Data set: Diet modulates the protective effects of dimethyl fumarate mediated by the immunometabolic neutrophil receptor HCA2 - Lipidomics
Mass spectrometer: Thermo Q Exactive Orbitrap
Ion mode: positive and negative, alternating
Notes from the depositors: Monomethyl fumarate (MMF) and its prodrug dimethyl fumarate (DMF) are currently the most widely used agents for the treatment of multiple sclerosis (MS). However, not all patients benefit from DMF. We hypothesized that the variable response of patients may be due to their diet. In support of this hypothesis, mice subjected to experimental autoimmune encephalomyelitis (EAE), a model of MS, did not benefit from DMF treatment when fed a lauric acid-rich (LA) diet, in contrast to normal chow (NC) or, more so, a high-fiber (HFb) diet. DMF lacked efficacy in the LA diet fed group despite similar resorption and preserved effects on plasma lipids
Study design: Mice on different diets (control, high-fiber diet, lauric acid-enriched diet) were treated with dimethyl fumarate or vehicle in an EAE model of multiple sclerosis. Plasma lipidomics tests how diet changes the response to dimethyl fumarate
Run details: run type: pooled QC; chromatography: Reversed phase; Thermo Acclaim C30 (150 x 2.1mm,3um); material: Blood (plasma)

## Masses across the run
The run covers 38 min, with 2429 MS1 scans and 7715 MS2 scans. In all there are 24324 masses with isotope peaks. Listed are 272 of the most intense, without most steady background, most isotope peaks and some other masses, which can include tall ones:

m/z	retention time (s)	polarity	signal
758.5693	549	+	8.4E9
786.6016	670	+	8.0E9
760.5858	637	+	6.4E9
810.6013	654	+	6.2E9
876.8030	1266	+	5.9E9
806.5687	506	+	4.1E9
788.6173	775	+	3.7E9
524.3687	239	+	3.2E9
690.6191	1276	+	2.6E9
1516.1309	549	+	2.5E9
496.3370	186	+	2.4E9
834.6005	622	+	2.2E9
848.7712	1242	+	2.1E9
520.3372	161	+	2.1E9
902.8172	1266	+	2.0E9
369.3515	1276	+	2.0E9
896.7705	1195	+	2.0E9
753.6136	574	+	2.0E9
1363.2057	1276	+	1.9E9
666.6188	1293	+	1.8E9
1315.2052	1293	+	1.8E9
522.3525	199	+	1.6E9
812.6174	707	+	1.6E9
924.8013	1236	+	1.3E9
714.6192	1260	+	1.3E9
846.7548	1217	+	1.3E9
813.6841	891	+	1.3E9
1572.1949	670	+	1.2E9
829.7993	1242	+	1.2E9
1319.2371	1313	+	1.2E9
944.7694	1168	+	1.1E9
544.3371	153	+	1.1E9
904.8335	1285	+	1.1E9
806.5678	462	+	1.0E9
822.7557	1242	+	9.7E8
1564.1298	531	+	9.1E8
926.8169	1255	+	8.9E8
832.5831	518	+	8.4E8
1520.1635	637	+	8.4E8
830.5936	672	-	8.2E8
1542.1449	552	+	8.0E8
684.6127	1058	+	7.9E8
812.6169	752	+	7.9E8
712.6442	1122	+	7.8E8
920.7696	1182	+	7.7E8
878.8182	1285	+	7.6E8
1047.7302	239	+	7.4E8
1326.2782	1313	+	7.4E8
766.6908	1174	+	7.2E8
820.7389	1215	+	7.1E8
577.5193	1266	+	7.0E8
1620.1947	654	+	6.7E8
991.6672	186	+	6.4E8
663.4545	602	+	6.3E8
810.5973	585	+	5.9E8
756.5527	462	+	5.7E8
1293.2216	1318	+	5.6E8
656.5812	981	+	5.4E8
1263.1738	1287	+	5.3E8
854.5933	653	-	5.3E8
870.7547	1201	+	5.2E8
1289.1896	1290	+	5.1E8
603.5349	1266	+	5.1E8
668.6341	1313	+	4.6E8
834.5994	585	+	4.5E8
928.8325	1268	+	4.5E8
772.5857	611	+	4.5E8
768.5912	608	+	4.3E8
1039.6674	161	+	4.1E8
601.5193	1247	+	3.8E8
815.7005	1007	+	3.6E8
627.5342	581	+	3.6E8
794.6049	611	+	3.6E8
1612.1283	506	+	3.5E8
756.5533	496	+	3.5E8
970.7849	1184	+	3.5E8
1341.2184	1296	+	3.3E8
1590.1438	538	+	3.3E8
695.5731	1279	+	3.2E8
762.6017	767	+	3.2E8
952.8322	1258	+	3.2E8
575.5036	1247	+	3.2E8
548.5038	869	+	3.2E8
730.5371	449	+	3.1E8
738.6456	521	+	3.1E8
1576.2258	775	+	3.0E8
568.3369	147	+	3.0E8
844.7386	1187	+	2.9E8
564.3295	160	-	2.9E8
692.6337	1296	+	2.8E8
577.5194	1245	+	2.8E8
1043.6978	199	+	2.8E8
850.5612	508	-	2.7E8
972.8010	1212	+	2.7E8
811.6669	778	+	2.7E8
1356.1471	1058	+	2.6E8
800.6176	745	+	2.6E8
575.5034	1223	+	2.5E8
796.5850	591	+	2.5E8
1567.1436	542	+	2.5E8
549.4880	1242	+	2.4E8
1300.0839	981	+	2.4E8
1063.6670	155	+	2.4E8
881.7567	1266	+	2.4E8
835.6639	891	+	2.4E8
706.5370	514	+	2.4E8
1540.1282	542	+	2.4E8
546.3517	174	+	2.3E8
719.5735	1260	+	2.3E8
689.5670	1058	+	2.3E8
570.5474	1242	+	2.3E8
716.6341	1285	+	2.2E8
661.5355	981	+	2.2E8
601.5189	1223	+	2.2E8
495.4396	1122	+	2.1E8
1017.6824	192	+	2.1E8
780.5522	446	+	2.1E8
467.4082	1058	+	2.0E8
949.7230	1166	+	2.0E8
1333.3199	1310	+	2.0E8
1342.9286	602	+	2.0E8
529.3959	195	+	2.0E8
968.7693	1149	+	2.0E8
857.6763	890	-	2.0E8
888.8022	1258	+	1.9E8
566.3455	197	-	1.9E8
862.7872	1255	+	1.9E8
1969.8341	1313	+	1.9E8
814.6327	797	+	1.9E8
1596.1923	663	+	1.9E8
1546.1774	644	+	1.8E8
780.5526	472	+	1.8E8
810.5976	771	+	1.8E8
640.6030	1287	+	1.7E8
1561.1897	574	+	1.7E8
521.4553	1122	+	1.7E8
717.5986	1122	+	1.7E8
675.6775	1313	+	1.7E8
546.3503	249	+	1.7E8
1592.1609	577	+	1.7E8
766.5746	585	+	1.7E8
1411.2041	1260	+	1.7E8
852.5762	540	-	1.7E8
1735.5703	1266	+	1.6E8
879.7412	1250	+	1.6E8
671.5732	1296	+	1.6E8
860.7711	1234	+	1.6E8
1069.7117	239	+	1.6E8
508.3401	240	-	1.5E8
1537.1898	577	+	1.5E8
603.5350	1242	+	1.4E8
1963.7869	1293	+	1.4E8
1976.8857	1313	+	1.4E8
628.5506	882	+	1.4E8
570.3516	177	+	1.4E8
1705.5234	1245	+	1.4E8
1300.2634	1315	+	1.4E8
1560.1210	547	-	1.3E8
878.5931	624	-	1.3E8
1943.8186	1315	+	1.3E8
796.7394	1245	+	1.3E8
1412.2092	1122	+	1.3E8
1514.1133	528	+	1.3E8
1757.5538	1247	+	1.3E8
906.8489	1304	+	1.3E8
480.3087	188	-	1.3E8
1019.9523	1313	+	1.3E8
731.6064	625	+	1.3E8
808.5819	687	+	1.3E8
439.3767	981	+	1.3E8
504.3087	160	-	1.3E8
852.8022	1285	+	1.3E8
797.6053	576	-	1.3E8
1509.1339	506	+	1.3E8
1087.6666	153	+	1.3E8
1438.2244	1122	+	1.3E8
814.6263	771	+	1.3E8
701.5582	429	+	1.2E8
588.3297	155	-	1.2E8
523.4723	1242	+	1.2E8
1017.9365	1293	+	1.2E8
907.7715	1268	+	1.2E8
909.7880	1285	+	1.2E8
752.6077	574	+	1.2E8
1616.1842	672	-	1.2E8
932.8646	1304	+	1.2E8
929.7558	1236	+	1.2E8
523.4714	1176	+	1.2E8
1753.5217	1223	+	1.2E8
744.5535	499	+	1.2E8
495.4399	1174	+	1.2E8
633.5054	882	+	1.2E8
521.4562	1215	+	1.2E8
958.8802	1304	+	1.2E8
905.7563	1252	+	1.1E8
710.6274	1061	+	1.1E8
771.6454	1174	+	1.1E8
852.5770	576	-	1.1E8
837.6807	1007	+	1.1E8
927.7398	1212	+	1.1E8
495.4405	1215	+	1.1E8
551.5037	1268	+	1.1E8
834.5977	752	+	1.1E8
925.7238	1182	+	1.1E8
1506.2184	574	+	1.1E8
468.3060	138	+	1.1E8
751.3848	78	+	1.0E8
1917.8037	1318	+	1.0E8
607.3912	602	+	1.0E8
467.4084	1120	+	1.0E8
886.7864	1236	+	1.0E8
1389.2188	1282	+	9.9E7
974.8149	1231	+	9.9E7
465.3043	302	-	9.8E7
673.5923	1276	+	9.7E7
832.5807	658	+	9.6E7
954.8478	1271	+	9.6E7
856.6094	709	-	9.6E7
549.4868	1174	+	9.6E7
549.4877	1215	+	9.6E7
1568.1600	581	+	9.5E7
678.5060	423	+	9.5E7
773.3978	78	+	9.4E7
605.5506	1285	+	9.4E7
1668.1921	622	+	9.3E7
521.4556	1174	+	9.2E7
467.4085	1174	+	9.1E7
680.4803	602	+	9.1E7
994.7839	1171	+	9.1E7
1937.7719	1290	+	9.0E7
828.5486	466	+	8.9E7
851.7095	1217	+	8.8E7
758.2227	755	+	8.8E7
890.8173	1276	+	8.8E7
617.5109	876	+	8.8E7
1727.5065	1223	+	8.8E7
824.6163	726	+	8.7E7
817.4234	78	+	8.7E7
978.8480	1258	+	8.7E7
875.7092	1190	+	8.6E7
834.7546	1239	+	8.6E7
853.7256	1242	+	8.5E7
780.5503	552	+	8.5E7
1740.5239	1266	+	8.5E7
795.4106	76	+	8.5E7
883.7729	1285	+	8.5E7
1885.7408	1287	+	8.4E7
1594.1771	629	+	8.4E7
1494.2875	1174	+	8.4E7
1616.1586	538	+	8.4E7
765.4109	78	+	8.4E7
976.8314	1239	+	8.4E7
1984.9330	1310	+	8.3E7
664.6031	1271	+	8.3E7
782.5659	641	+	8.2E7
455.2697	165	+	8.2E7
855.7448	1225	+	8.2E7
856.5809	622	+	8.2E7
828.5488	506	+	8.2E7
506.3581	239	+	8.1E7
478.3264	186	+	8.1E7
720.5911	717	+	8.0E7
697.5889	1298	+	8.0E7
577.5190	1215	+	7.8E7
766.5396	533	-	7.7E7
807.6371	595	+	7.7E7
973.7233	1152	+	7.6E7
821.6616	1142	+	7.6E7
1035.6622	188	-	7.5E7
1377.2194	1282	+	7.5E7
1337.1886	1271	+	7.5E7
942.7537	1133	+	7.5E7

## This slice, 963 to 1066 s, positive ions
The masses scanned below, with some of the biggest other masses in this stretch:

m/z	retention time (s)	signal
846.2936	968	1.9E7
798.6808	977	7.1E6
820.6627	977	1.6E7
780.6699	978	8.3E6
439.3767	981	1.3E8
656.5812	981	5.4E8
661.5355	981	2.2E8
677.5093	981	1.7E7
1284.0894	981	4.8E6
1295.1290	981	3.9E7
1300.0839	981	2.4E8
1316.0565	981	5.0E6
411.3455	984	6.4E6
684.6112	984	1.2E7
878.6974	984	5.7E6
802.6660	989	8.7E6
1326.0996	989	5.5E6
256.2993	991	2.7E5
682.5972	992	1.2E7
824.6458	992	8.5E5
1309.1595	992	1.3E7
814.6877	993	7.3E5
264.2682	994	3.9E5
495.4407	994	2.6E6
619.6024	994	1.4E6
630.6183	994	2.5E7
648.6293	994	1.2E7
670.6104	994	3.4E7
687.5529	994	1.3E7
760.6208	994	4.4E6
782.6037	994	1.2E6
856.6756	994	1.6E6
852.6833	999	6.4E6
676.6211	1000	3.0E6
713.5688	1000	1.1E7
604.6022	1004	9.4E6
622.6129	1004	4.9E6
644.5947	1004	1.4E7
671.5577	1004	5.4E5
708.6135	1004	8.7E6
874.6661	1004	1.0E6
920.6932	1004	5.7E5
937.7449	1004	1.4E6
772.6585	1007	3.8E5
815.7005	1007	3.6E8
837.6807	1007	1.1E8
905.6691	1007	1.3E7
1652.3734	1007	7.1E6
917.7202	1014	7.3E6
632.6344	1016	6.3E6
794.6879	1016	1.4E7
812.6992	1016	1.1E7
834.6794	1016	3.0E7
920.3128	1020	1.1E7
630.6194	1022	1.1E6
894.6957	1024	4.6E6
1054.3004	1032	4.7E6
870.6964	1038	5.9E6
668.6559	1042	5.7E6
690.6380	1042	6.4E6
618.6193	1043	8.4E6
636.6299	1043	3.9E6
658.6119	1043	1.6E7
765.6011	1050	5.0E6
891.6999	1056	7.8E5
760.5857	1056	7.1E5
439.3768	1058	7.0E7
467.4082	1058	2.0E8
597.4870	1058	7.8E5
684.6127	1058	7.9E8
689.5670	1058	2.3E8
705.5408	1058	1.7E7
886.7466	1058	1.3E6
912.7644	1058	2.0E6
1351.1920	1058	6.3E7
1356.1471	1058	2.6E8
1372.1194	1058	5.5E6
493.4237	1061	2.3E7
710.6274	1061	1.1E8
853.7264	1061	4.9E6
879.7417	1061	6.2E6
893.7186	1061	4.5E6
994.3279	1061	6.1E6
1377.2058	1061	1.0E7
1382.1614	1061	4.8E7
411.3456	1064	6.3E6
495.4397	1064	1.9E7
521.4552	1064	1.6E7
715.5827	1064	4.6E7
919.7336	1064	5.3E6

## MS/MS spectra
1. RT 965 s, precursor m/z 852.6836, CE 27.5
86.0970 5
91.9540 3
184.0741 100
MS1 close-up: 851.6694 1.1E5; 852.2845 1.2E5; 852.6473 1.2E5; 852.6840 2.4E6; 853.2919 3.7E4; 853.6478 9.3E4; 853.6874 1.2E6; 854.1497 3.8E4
Lipid: PC O-42:4 (C50H94NO7P, [M+H]+).
Peak assignments:
184.0741 = C5H15NO4P+
86.0970 = C5H12N+

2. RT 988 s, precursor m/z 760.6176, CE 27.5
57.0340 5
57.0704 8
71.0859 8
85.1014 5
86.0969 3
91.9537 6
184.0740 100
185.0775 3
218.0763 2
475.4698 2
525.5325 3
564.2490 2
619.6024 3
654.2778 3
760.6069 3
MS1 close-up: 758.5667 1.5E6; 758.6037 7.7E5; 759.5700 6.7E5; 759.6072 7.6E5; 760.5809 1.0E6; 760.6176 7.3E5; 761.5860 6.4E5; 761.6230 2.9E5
Probably PC O-35:1, C43H86NO7P, as [M+H]+. (p = 0.89) The spectrum may be mixed.
Peak assignments:
184.0740 = C5H15NO4P+
85.1014 = C6H13+
71.0859 = C5H11+
57.0704 = C4H9+
57.0340 = C3H5O+

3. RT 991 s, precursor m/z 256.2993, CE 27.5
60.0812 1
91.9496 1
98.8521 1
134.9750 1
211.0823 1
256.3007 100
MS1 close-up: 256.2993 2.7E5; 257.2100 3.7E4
Composition C17H38N+; not identified further.

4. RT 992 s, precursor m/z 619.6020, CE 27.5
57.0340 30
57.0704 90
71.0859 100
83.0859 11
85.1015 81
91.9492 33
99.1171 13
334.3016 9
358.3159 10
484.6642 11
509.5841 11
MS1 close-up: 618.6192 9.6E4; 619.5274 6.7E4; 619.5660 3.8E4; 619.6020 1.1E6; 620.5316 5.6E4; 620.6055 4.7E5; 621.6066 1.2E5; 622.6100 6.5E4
Tentative composition C41H79O3+. This ion alone may not settle the call. (p = 0.51).
Peak assignments:
99.1171 = C7H15+
85.1015 = C6H13+
83.0859 = C6H11+
71.0859 = C5H11+
57.0704 = C4H9+
57.0340 = C3H5O+

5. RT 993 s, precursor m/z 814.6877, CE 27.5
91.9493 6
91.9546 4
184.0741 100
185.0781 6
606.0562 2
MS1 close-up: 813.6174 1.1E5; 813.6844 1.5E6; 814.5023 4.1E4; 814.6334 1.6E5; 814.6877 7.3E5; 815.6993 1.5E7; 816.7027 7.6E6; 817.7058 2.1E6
Lipid SM 42:2;O2 (C47H93N2O6P, [M+H]+); chains and positions are not fixed. The selected precursor is its M+1 isotope peak. (p = 0.93)

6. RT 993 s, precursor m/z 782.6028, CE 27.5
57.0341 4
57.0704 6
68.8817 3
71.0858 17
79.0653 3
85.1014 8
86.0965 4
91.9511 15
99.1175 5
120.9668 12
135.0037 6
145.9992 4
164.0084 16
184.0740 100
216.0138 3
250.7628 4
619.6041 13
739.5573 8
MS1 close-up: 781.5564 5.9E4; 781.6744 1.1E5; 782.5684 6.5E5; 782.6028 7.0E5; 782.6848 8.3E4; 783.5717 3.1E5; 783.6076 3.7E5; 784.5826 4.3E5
Comes out with scan 2, and together they fit one molecule, C43H86NO7P, as [M+H]+ there and [M+Na]+ here. That would make the ion C43H86NNaO7P+.
Peak assignments:
164.0084 = C2H8NNaO4P+
99.1175 = C7H15+
86.0965 = C5H12N+
85.1014 = C6H13+
71.0858 = C5H11+
57.0704 = C4H9+

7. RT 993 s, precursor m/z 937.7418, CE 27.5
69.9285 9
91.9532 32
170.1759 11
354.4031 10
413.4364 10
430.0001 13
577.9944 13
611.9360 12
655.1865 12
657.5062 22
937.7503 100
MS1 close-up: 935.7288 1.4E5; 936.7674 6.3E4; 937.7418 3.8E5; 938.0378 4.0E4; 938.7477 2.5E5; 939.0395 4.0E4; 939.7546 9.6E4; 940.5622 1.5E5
Composition C57H102NaO8+; not identified further. This scan alone may not settle the call.

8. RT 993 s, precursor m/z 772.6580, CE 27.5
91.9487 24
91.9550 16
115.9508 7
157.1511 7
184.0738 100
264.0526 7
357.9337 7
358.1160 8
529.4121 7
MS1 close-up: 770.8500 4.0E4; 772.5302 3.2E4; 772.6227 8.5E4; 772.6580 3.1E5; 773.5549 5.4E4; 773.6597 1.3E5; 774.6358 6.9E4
Tentatively the lipid PE O-40:0 (C45H92NO7P, [M+H-H2O]+). (p = 0.56).
Peak assignments:
184.0738 = C5H15NO4P+

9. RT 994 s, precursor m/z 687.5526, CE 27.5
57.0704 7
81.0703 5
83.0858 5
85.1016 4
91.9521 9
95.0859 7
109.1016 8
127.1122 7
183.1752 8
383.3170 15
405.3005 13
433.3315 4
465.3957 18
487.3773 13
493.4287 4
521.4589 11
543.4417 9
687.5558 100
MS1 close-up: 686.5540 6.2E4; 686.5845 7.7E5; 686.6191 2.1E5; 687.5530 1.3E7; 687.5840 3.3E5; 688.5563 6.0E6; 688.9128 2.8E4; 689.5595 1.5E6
Tentative composition C41H76NaO6+.
Peak assignments:
687.5558 = C41H76NaO6+ (precursor)
543.4417 = C33H60NaO4+
493.4287 = C31H57O4+
487.3773 = C29H52NaO4+
183.1752 = C12H23O+
127.1122 = C8H15O+
109.1016 = C8H13+
95.0859 = C7H11+
85.1016 = C6H13+
83.0858 = C6H11+
81.0703 = C6H9+
57.0704 = C4H9+

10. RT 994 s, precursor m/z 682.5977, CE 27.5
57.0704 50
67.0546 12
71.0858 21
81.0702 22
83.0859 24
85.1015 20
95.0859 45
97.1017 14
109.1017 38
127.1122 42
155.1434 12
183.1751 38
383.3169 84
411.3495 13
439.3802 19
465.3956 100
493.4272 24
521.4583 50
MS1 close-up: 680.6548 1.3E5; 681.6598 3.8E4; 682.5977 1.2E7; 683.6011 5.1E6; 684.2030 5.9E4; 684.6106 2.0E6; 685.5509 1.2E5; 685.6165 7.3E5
triacylglycerol; TG 38:1; C41H76O6; [M+NH4]+. Sum composition; the individual chains are not resolved.
Peak assignments:
521.4583 = C33H61O4+
493.4272 = C31H57O4+
465.3956 = C29H53O4+
439.3802 = C27H51O4+
411.3495 = C25H47O4+
383.3169 = C23H43O4+
183.1751 = C12H23O+
155.1434 = C10H19O+
127.1122 = C8H15O+
109.1017 = C8H13+
97.1017 = C7H13+
95.0859 = C7H11+
85.1015 = C6H13+
83.0859 = C6H11+
81.0702 = C6H9+
71.0858 = C5H11+
67.0546 = C5H7+
57.0704 = C4H9+

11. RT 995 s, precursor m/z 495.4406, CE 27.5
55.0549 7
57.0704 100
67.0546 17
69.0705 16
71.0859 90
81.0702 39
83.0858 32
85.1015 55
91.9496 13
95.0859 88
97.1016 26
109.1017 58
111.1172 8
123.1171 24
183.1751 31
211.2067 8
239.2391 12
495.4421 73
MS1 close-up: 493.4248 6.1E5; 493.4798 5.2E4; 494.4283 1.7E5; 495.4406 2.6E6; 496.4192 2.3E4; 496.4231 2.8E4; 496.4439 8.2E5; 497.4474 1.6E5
Tentative composition C31H59O4+.
Peak assignments:
495.4421 = C31H59O4+ (precursor)
239.2391 = C16H31O+
211.2067 = C14H27O+
183.1751 = C12H23O+
123.1171 = C9H15+
111.1172 = C8H15+
109.1017 = C8H13+
97.1016 = C7H13+
95.0859 = C7H11+
85.1015 = C6H13+
83.0858 = C6H11+
81.0702 = C6H9+
71.0859 = C5H11+
69.0705 = C5H9+
67.0546 = C5H7+
57.0704 = C4H9+
55.0549 = C4H7+

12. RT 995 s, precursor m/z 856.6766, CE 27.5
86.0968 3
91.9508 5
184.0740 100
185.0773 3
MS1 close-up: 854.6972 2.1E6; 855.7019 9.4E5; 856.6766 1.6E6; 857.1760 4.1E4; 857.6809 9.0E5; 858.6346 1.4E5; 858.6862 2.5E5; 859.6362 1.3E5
Composition C49H95NO8P+; not identified further. (p = 0.99). Likely class: Glycerophospholipids.
Peak assignments:
184.0740 = C5H15NO4P+

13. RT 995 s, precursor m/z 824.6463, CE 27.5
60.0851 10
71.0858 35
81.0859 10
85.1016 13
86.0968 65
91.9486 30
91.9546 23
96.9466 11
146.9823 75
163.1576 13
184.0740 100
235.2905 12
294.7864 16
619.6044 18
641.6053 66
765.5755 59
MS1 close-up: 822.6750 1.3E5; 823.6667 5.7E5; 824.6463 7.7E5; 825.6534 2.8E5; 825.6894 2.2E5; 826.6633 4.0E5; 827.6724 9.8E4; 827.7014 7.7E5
Tentative composition C46H92NNaO7P+. (p = 0.83). Likely class: Glycerophospholipids. This ion alone may not settle the call.
Peak assignments:
765.5755 = C43H83NaO7P+ loss of C3H9N
146.9823 = C2H5NaO4P+
86.0968 = C5H12N+
85.1016 = C6H13+
71.0858 = C5H11+

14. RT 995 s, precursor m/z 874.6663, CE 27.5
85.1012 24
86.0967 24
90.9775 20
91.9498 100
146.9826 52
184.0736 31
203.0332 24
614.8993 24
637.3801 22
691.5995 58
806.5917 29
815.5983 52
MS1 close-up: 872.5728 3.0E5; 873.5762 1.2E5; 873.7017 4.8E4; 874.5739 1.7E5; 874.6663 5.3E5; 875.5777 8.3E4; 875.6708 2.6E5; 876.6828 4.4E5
This mass peaks at the same time as that of scan 1, and together they fit one molecule, C50H94NO7P, as [M+H]+ there and [M+Na]+ here. That would make the ion C50H94NNaO7P+.
Peak assignments:
815.5983 = C47H85NaO7P+ loss of C3H9N
146.9826 = C2H5NaO4P+
86.0967 = C5H12N+
85.1012 = C6H13+

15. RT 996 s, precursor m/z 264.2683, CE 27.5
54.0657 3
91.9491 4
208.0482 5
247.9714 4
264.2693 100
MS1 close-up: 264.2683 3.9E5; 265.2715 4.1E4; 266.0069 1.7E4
Composition C18H34N+; not identified further. This scan alone may not settle the call.

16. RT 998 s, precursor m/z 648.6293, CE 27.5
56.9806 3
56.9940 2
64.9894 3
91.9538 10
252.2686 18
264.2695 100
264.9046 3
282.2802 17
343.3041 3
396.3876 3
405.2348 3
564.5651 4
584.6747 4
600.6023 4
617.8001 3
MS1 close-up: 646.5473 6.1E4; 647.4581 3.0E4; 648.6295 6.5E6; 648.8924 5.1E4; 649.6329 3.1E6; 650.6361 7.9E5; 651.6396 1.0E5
ceramide; Cer 18:1;O2/24:1; C42H81NO3; [M+H]+.
Peak assignments:
282.2802 = C18H36NO+
264.2695 = C18H34N+
252.2686 = C17H34N+

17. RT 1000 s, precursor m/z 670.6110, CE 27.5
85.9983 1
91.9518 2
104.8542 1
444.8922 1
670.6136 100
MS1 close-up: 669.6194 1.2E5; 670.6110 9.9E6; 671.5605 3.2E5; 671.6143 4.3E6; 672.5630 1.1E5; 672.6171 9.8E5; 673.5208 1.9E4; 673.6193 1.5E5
Comes out with scan 16, and together they fit one molecule, C42H81NO3, as [M+H]+ there and [M+Na]+ here. So this ion is probably C42H81NNaO3+.

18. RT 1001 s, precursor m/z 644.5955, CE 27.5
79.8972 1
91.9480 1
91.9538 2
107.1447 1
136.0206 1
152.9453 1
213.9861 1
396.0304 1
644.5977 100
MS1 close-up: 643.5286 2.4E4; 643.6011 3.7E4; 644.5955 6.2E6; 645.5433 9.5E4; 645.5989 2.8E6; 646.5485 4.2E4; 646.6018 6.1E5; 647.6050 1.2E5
Reads as inorganic or metal-containing ion. (p = 0.65)

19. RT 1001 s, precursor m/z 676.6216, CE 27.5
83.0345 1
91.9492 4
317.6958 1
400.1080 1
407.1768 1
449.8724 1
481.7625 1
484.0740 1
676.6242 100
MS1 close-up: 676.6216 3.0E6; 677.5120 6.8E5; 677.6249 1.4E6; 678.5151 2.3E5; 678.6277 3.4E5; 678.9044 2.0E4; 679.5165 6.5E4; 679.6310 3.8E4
Tentative composition C41H83NNaO4+. This ion alone may not settle the call.

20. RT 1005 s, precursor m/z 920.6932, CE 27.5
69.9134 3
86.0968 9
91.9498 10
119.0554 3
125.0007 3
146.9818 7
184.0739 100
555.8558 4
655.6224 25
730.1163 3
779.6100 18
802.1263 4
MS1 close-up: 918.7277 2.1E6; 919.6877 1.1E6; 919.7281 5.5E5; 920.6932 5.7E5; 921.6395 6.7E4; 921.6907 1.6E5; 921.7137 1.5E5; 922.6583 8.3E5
Tentative composition C54H97NO8P+. The selected precursor is its M+2 isotope peak. (p = 0.51)

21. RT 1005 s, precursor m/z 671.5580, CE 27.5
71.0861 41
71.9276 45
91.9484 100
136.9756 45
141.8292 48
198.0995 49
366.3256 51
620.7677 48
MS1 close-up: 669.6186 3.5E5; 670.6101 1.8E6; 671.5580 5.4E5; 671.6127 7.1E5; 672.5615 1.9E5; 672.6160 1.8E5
Reads as inorganic or metal-containing ion. (p = 0.65) The spectrum may be mixed.

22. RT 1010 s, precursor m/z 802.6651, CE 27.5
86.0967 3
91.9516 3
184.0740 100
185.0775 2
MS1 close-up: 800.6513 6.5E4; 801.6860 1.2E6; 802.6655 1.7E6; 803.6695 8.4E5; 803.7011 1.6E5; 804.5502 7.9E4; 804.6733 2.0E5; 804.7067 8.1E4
[M+H]+ of PC O-38:1, C46H92NO7P (rule-based lipid annotation).
Peak assignments:
184.0740 = C5H15NO4P+

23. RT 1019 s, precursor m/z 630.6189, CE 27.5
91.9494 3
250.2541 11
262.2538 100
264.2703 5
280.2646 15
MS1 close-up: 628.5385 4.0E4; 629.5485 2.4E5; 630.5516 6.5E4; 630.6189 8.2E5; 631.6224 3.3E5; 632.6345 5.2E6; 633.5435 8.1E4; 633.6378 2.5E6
Composition C42H80NO2+; not identified further. (p = 1.00). Likely class: Fatty Acyls.
Peak assignments:
280.2646 = C18H34NO+
264.2703 = C18H34N+
262.2538 = C18H32N+
250.2541 = C17H32N+

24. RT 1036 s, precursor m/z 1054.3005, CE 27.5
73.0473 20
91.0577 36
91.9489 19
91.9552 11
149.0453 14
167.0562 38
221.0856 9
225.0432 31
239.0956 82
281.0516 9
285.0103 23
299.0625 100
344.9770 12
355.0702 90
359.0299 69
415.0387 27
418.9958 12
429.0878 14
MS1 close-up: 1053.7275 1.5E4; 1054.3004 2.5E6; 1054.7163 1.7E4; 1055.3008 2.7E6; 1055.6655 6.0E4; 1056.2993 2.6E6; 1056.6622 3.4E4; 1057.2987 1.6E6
Reads as siloxane background ion. (p = 0.95)

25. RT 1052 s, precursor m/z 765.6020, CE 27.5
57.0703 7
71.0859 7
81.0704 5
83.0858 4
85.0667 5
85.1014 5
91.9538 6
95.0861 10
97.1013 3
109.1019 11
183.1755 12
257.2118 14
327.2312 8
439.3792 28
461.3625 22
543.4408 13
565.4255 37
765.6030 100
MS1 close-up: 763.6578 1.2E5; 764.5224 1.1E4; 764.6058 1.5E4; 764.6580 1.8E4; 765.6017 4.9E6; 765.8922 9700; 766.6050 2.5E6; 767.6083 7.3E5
Tentative composition C47H82NaO6+.
Peak assignments:
765.6030 = C47H82NaO6+ (precursor)
565.4255 = C35H58NaO4+
257.2118 = C15H29O3+
183.1755 = C12H23O+
109.1019 = C8H13+
97.1013 = C7H13+
95.0861 = C7H11+
85.1014 = C6H13+
83.0858 = C6H11+
81.0704 = C6H9+
71.0859 = C5H11+
57.0703 = C4H9+

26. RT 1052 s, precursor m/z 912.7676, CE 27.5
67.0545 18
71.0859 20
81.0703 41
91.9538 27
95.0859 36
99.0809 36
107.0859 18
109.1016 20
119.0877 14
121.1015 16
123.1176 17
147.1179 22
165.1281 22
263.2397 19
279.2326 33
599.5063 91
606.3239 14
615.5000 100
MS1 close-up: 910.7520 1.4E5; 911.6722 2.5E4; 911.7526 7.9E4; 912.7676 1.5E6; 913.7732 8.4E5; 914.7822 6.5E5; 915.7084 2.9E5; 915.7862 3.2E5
Tentative composition C57H102NO7+.
Peak assignments:
615.5000 = C39H67O5+
599.5063 = C39H67O4+
279.2326 = C18H31O2+
263.2397 = C18H31O+
165.1281 = C11H17O+
147.1179 = C11H15+
123.1176 = C9H15+
121.1015 = C9H13+
109.1016 = C8H13+
107.0859 = C8H11+
99.0809 = C6H11O+
95.0859 = C7H11+
81.0703 = C6H9+
71.0859 = C5H11+
67.0545 = C5H7+

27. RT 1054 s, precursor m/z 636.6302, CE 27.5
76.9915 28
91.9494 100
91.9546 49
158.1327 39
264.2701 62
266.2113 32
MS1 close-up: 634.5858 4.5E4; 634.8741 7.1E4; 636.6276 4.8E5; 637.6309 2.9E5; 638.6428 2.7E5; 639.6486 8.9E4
Tentative composition C41H82NO3+. Much of the strong signal is not assigned to this ion.

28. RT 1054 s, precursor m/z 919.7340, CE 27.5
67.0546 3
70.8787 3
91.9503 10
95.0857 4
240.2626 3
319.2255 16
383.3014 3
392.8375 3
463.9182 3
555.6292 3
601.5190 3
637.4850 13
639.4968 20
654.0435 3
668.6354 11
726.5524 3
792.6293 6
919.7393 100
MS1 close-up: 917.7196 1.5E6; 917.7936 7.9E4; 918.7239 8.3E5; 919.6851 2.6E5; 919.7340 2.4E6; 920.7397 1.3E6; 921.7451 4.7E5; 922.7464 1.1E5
Tentative composition C57H100NaO7+.
Peak assignments:
919.7393 = C57H100NaO7+ (precursor)
792.6293 = C49H85NaO6+•
95.0857 = C7H11+
67.0546 = C5H7+

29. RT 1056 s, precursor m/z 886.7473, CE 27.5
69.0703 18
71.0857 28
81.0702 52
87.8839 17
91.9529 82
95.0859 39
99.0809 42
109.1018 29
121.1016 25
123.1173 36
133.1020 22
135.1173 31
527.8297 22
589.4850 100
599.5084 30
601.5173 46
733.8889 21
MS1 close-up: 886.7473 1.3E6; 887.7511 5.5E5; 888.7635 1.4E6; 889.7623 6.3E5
Tentative composition C55H100NO7+.
Peak assignments:
601.5173 = C39H69O4+
599.5084 = C39H67O4+
589.4850 = C37H65O5+
135.1173 = C10H15+
133.1020 = C10H13+
123.1173 = C9H15+
121.1016 = C9H13+
109.1018 = C8H13+
99.0809 = C6H11O+
95.0859 = C7H11+
81.0702 = C6H9+
71.0857 = C5H11+
69.0703 = C5H9+

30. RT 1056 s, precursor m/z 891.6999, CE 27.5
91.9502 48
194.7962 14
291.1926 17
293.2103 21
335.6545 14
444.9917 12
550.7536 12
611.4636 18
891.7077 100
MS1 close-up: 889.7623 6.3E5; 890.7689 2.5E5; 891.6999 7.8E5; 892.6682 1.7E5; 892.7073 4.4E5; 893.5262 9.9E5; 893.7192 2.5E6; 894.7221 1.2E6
Tentative composition C55H96NaO7+. This scan alone may not settle the call.

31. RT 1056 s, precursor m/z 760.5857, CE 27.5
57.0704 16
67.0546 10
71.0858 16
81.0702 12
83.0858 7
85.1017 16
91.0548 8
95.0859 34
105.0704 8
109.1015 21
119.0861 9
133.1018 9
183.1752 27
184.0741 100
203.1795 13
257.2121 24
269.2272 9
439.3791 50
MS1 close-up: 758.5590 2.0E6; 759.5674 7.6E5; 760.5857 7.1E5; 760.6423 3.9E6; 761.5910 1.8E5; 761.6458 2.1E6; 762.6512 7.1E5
Tentative composition C42H83NO8P+. (p = 0.77) Likely class: Glycerophospholipids. The spectrum may be mixed.
Peak assignments:
439.3791 = C27H51O4+
269.2272 = C20H29+
257.2121 = C15H29O3+
203.1795 = C15H23+
184.0741 = C5H15NO4P+
183.1752 = C12H23O+
133.1018 = C10H13+
119.0861 = C9H11+
109.1015 = C8H13+
105.0704 = C8H9+
95.0859 = C7H11+
91.0548 = C7H7+
85.1017 = C6H13+
83.0858 = C6H11+
81.0702 = C6H9+
71.0858 = C5H11+
67.0546 = C5H7+
57.0704 = C4H9+

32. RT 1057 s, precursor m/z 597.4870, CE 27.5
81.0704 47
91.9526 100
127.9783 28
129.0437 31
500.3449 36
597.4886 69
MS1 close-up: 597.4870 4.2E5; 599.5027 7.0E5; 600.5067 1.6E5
Tentative composition C37H66NaO4+. This ion alone may not settle the call. Much of the strong signal is not assigned to this ion.

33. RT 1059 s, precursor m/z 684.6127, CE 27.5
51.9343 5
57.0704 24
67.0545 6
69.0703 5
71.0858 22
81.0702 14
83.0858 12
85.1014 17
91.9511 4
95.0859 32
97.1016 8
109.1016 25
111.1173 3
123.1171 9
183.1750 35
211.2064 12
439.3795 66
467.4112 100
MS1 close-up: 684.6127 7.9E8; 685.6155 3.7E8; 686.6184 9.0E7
Level 3: TG 38:0 | C41H78O6 | [M+NH4]+.
Peak assignments:
467.4112 = C29H55O4+
439.3795 = C27H51O4+
211.2064 = C14H27O+
183.1750 = C12H23O+
123.1171 = C9H15+
109.1016 = C8H13+
97.1016 = C7H13+
95.0859 = C7H11+
85.1014 = C6H13+
83.0858 = C6H11+
81.0702 = C6H9+
71.0858 = C5H11+
69.0703 = C5H9+
67.0545 = C5H7+
57.0704 = C4H9+

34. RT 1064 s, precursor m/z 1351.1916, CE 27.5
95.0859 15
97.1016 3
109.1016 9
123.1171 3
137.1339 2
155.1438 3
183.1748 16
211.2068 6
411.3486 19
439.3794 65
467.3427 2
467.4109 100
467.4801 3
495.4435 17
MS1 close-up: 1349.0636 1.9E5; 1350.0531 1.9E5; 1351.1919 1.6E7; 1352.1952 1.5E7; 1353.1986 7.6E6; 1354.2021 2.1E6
Comes out with scan 33, and the two masses fit one molecule, C41H78O6, as [M+NH4]+ there and [2M+NH4]+ here. That would make the ion C82H160NO12+.
Peak assignments:
495.4435 = C31H59O4+
467.4109 = C29H55O4+
439.3794 = C27H51O4+
411.3486 = C25H47O4+
211.2068 = C14H27O+
183.1748 = C12H23O+
109.1016 = C8H13+
95.0859 = C7H11+

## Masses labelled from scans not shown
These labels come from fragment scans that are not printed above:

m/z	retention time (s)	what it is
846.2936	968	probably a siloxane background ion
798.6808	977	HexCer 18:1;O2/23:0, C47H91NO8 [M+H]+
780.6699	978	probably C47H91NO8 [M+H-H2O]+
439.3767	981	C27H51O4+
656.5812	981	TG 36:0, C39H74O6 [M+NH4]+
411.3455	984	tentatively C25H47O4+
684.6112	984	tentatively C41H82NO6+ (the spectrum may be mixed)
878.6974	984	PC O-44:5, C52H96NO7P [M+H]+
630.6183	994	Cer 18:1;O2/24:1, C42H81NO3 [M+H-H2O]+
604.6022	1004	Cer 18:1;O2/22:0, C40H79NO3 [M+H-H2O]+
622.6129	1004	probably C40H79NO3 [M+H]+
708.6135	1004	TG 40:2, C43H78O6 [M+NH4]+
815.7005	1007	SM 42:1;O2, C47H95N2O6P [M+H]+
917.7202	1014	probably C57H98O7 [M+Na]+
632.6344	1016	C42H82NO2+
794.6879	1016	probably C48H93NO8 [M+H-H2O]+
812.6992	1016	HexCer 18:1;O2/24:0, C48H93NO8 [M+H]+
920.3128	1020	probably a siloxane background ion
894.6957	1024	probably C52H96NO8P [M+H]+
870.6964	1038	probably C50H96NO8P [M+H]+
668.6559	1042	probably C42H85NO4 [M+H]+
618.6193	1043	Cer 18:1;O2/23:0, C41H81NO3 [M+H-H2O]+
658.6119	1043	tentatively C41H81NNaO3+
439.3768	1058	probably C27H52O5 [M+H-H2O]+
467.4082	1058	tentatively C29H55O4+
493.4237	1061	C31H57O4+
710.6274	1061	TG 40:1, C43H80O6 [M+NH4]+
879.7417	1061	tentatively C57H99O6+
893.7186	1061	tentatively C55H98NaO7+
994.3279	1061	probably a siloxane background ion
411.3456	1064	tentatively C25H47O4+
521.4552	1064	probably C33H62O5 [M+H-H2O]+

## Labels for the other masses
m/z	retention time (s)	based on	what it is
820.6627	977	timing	probably [M+Na]+ of the molecule that gives 798.6808 (HexCer 18:1;O2/23:0)
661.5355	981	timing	probably [M+Na]+ of the molecule that gives 656.5812 (TG 36:0)
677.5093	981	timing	probably [M+K]+ of the molecule that gives 656.5812 (TG 36:0)
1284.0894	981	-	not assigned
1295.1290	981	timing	probably [2M+NH4]+ of the molecule that gives 656.5812 (TG 36:0)
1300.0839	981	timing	probably [2M+Na]+ of the molecule that gives 656.5812 (TG 36:0)
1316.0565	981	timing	probably [2M+K]+ of the molecule that gives 656.5812 (TG 36:0)
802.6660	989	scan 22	PC O-38:1, C46H92NO7P [M+H]+
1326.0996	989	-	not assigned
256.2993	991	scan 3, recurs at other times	probably C17H38N+ (perhaps background, or a peak's tail)
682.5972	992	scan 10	TG 38:1, C41H76O6 [M+NH4]+
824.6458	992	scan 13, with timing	probably [M+Na]+ of the molecule that gives 802.6660 (PC O-38:1)
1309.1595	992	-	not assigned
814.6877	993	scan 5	perhaps an isotope peak of C47H94N2O6P+
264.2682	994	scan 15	probably C18H34N+
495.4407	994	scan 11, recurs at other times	tentatively C31H59O4+ (perhaps background, or a peak's tail)
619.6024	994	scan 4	tentatively C41H79O3+
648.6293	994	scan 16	Cer 18:1;O2/24:1, C42H81NO3 [M+H]+
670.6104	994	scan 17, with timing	probably [M+Na]+ of the molecule that gives 648.6293 (Cer 18:1;O2/24:1)
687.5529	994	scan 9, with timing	probably [M+Na]+ of the molecule that gives 682.5972 (TG 38:1)
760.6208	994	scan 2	likely PC O-35:1, C43H86NO7P [M+H]+ (the spectrum may be mixed)
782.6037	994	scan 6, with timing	probably [M+Na]+ of the molecule that gives 760.6208 (likely PC O-35:1)
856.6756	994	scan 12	C49H95NO8P+
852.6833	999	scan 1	PC O-42:4, C50H94NO7P [M+H]+
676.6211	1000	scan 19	tentatively C41H83NNaO4+
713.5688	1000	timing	probably [M+Na]+ of the molecule that gives 708.6135 (TG 40:2)
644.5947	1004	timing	probably [M+Na]+ of the molecule that gives 622.6129 (C40H79NO3)
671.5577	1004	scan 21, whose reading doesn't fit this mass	not assigned
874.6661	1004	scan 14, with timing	probably [M+Na]+ of the molecule that gives 852.6833 (PC O-42:4)
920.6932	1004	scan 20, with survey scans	probably an isotope peak of 919.6874
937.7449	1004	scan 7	probably C57H102NaO8+
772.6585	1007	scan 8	tentatively PE O-40:0, C45H92NO7P [M+H-H2O]+
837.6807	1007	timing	probably [M+Na]+ of the molecule that gives 815.7005 (SM 42:1;O2)
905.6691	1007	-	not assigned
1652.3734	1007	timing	probably [2M+Na]+ of the molecule that gives 815.7005 (SM 42:1;O2)
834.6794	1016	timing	probably [M+Na]+ of the molecule that gives 812.6992 (HexCer 18:1;O2/24:0)
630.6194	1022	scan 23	C42H80NO2+
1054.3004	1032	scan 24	probably a siloxane background ion
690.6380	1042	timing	probably [M+Na]+ of the molecule that gives 668.6559 (C42H85NO4)
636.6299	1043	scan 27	tentatively C41H82NO3+ (the spectrum may be mixed)
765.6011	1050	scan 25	tentatively C47H82NaO6+
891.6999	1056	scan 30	tentatively C55H96NaO7+
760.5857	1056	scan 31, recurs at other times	tentatively C42H83NO8P+ (the spectrum may be mixed) (perhaps background, or a peak's tail)
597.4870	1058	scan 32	tentatively C37H66NaO4+ (the spectrum may be mixed)
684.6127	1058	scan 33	TG 38:0, C41H78O6 [M+NH4]+
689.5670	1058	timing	probably [M+Na]+ of the molecule that gives 684.6127 (TG 38:0)
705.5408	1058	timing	probably [M+K]+ of the molecule that gives 684.6127 (TG 38:0)
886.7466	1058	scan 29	tentatively C55H100NO7+
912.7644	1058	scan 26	tentatively C57H102NO7+
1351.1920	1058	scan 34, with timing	probably [2M+NH4]+ of the molecule that gives 684.6127 (TG 38:0)
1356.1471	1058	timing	probably [2M+Na]+ of the molecule that gives 684.6127 (TG 38:0)
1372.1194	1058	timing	probably [2M+K]+ of the molecule that gives 684.6127 (TG 38:0)
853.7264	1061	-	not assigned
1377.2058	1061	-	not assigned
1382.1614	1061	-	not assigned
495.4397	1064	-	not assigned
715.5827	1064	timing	probably [M+Na]+ of the molecule that gives 710.6274 (TG 40:1)
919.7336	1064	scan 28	tentatively C57H100NaO7+

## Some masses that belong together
- At 977 s, 2 masses probably come from one molecule, HexCer 18:1;O2/23:0 (C47H91NO8): 798.6808 [M+H]+ and 820.6627 [M+Na]+.
- At 981 s, 6 masses probably come from one molecule, TG 36:0 (C39H74O6): 656.5812 [M+NH4]+, 661.5355 [M+Na]+, 677.5093 [M+K]+, 1300.0839 [2M+Na]+, 1295.1290 [2M+NH4]+ and 1316.0565 [2M+K]+.
- At 989 s, 2 masses probably come from one molecule, PC O-38:1 (C46H92NO7P): 802.6660 [M+H]+ and 824.6458 [M+Na]+.
- At 992 s, 2 masses probably come from one molecule, TG 38:1 (C41H76O6): 682.5972 [M+NH4]+ and 687.5529 [M+Na]+.
- At 994 s, 2 masses probably come from one molecule, Cer 18:1;O2/24:1 (C42H81NO3): 648.6293 [M+H]+ and 670.6104 [M+Na]+.
- At 994 s, 2 masses probably come from one molecule, likely PC O-35:1 (C43H86NO7P): 760.6208 [M+H]+ and 782.6037 [M+Na]+.
- At 999 s, 2 masses probably come from one molecule, PC O-42:4 (C50H94NO7P): 852.6833 [M+H]+ and 874.6661 [M+Na]+.
- At 1004 s, 2 masses probably come from one molecule, TG 40:2 (C43H78O6): 708.6135 [M+NH4]+ and 713.5688 [M+Na]+.
- At 1004 s, 2 masses probably come from one molecule, C40H79NO3: 622.6129 [M+H]+ and 644.5947 [M+Na]+.
- At 1007 s, 3 masses probably come from one molecule, SM 42:1;O2 (C47H95N2O6P): 815.7005 [M+H]+, 837.6807 [M+Na]+ and 1652.3734 [2M+Na]+.
- At 1016 s, 2 masses probably come from one molecule, HexCer 18:1;O2/24:0 (C48H93NO8): 812.6992 [M+H]+ and 834.6794 [M+Na]+.
- At 1042 s, 2 masses probably come from one molecule, C42H85NO4: 668.6559 [M+H]+ and 690.6380 [M+Na]+.
- At 1058 s, 6 masses probably come from one molecule, TG 38:0 (C41H78O6): 684.6127 [M+NH4]+, 689.5670 [M+Na]+, 705.5408 [M+K]+, 1356.1471 [2M+Na]+, 1351.1920 [2M+NH4]+ and 1372.1194 [2M+K]+.
- At 1061 s, 2 masses probably come from one molecule, TG 40:1 (C43H80O6): 710.6274 [M+NH4]+ and 715.5827 [M+Na]+.